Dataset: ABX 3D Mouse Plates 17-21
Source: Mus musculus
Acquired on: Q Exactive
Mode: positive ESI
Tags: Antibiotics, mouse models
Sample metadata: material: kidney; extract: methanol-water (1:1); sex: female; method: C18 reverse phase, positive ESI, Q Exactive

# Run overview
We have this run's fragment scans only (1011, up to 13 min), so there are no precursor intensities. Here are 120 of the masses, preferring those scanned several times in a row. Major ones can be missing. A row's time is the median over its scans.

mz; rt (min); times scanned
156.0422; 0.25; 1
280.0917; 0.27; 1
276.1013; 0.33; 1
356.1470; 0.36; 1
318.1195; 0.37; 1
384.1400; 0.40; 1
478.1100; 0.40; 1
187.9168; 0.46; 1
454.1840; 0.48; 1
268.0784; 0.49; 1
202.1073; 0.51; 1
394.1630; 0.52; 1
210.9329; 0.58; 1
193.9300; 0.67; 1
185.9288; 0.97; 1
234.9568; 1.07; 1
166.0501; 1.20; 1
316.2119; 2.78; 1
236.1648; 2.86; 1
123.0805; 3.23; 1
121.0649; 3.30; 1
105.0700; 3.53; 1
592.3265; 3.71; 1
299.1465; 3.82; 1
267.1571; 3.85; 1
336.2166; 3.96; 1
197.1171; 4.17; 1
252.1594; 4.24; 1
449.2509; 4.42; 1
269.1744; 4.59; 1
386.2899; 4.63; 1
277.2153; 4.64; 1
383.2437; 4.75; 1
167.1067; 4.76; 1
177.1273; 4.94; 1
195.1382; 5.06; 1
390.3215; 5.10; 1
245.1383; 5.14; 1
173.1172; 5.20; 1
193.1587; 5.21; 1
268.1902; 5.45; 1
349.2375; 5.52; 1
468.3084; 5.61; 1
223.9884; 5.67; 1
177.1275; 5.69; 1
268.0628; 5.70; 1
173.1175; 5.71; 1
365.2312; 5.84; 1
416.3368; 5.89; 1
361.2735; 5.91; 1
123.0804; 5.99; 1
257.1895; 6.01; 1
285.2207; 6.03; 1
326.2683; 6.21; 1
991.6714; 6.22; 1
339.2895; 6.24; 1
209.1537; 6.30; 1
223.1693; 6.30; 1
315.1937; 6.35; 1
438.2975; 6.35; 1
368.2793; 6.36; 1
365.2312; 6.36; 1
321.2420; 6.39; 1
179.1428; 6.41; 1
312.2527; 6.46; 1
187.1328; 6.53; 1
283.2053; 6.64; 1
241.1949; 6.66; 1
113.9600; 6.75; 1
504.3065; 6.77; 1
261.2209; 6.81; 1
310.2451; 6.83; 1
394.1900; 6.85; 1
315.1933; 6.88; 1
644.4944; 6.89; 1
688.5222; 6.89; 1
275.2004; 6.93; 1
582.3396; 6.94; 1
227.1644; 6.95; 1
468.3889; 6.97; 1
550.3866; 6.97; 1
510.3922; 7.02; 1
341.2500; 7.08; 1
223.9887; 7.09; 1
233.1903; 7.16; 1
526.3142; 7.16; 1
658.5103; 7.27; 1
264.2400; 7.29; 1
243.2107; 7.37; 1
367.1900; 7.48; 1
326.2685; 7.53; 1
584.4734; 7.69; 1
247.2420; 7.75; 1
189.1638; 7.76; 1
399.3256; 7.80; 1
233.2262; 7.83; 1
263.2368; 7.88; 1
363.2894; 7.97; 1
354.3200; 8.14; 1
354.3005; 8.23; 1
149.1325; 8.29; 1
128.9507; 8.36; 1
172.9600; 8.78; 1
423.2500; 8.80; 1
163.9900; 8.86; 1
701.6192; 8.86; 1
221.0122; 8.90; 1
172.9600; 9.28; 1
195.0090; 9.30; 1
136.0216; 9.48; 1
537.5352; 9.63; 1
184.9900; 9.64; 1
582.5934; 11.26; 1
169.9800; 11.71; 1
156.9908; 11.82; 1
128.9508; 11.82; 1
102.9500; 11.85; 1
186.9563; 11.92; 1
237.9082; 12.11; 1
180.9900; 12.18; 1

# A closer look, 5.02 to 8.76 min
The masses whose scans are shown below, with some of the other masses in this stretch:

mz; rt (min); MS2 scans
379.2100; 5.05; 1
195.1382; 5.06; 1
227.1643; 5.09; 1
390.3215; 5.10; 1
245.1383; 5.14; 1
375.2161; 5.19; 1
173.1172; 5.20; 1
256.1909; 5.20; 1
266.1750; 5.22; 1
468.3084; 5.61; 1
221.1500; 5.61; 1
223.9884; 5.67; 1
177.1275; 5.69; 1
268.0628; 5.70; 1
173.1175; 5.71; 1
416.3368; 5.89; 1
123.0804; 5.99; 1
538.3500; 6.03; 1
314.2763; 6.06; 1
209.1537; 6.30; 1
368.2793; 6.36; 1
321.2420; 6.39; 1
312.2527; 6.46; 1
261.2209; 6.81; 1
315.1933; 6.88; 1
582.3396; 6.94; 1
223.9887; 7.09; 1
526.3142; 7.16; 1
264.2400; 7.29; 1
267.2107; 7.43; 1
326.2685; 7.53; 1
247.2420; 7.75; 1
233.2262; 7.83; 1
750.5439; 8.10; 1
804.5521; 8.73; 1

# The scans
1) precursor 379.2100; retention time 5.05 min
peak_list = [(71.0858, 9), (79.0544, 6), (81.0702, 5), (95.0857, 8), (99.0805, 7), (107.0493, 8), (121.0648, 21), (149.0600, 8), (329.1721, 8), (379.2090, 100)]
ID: Low-mass fragments fit 121.0648 C8H9O+, 107.0493 C7H7O+, 99.0805 C6H11O+, 95.0857 C7H11+, 81.0702 C6H9+, 79.0544 C6H7+, 71.0858 C5H11+. No confident formula. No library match.

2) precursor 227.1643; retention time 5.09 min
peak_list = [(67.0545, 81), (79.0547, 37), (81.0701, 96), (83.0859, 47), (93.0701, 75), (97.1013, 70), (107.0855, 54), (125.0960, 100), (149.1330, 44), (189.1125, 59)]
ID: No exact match. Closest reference: Dodecanedioic acid, O=C(O)CCCCCCCCCCC(=O)O ([M+H-H2O]+ 213.1485), shifted by +14.0157 (+CH2). That gives C13H23O3+. The formula is firmer than the structure.
Peaks: 149.1330 = C11H17+ loss of C2H6O3; 125.0960 = C8H13O+; 107.0855 = C8H11+; 97.1013 = C7H13+; 93.0701 = C7H9+; 83.0859 = C6H11+; 81.0701 = C6H9+; 79.0547 = C6H7+; 67.0545 = C5H7+

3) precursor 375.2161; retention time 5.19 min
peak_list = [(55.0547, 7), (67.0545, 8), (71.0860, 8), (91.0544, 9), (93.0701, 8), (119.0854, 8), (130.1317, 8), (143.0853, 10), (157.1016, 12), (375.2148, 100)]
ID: Composition C22H31O5+; not identified further. (p = 0.94).
Peaks: 375.2148 = precursor; 157.1016 = C12H13+; 143.0853 = C11H11+; 119.0854 = C9H11+; 93.0701 = C7H9+; 91.0544 = C7H7+; 71.0860 = C5H11+; 67.0545 = C5H7+; 55.0547 = C4H7+

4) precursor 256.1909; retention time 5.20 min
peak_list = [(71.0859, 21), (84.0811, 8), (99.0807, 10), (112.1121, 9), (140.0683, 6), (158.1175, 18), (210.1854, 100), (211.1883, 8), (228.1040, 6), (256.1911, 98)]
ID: Ion C14H26NO3+, likely [M+H]+ of C14H25NO3; structure open. (p = 0.80).
Peaks: 256.1911 = precursor; 210.1854 = C13H24NO+ loss of CH2O2; 158.1175 = C8H16NO2+ loss of C6H10O; 112.1121 = C7H14N+; 99.0807 = C6H11O+; 84.0811 = C5H10N+; 71.0859 = C5H11+

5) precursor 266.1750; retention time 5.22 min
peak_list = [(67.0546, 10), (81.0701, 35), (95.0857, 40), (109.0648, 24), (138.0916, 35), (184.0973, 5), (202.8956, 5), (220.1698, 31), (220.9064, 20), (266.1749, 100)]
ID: Composition C15H24NO3+; not identified further. (p = 0.99).
Peaks: 266.1749 = precursor; 220.1698 = C14H22NO+ loss of CH2O2; 184.0973 = C9H14NO3+ loss of C6H10; 138.0916 = C8H12NO+; 109.0648 = C7H9O+; 95.0857 = C7H11+; 81.0701 = C6H9+; 67.0546 = C5H7+

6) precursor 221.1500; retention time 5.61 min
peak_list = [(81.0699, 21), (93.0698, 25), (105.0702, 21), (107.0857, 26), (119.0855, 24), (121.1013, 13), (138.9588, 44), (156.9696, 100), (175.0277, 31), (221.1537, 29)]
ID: Low-mass fragments fit 81.0699 C6H9+. No confident formula. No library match.

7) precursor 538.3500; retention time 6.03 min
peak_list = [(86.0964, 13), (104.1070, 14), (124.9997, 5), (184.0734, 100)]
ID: Likely the lipid LPC 18:1;O (C26H52NO8P, [M+H]+). (p = 0.89).
Peaks: 184.0734 = C5H15NO4P+; 124.9997 = C2H6O4P+; 104.1070 = C5H14NO+; 86.0964 = C5H12N+

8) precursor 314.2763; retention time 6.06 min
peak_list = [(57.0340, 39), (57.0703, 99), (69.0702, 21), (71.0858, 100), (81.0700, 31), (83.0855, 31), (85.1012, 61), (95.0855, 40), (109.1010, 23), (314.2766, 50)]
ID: Low-mass fragments fit 109.1010 C8H13+, 95.0855 C7H11+, 85.1012 C6H13+, 83.0855 C6H11+, 81.0700 C6H9+, 71.0858 C5H11+, 69.0702 C5H9+, 57.0703 C4H9+, 57.0340 C3H5O+. No confident formula. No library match.

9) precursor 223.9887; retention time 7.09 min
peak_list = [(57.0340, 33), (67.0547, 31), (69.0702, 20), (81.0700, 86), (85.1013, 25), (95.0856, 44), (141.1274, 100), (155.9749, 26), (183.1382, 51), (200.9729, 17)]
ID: Likely inorganic or metal-containing ion. This scan alone may not settle the call. (p = 0.77)

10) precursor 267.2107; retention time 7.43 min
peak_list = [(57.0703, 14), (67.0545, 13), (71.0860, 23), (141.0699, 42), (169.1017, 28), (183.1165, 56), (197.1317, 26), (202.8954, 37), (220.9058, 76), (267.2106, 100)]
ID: Ion formula probably C20H27+. (p = 0.57).
Peaks: 267.2106 = precursor; 197.1317 = C15H17+ loss of C5H10; 183.1165 = C14H15+ loss of C6H12; 169.1017 = C13H13+ loss of C7H14; 141.0699 = C11H9+; 71.0860 = C5H11+; 67.0545 = C5H7+; 57.0703 = C4H9+

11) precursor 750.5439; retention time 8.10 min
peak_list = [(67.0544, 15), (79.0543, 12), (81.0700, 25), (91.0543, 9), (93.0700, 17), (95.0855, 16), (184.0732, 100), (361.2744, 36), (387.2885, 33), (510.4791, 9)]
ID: Ion formula probably C43H77NO7P+. (p = 0.76). Likely class: Glycerophospholipids.
Peaks: 387.2885 = C25H39O3+; 361.2744 = C23H37O3+; 184.0732 = C5H15NO4P+; 95.0855 = C7H11+; 93.0700 = C7H9+; 91.0543 = C7H7+; 81.0700 = C6H9+; 79.0543 = C6H7+; 67.0544 = C5H7+

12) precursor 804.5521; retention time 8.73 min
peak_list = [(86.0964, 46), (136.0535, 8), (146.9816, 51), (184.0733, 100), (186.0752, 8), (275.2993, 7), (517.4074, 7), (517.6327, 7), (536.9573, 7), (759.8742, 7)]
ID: Ion formula probably C44H80NNaO8P+. (p = 0.87). Likely class: Glycerophospholipids.
Peaks: 146.9816 = C2H5NaO4P+; 86.0964 = C5H12N+

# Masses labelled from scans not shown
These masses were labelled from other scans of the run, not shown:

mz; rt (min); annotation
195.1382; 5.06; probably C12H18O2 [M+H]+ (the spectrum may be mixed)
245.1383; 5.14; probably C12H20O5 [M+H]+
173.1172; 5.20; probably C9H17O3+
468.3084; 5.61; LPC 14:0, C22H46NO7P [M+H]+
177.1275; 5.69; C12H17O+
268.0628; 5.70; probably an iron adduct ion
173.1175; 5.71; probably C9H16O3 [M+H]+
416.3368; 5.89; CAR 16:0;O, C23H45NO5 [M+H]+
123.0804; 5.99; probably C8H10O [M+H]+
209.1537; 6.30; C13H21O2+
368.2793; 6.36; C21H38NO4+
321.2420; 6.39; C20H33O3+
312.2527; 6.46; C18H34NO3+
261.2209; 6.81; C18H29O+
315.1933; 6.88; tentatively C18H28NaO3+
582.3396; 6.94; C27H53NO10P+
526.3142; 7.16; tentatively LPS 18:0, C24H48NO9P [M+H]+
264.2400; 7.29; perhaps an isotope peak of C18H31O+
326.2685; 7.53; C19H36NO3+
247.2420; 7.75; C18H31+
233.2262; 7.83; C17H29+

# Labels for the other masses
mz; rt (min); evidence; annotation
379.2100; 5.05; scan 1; unlabelled
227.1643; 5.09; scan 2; C13H23O3+
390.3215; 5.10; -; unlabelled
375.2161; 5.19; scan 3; C22H31O5+
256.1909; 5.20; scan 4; probably C14H25NO3 [M+H]+
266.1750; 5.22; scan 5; C15H24NO3+
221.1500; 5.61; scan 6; unlabelled
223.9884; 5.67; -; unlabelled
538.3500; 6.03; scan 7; likely LPC 18:1;O, C26H52NO8P [M+H]+
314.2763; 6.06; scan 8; unlabelled
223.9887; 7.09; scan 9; probably an inorganic or metal-containing ion
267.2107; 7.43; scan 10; tentatively C20H27+
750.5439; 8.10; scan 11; tentatively C43H77NO7P+
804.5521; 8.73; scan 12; tentatively C44H80NNaO8P+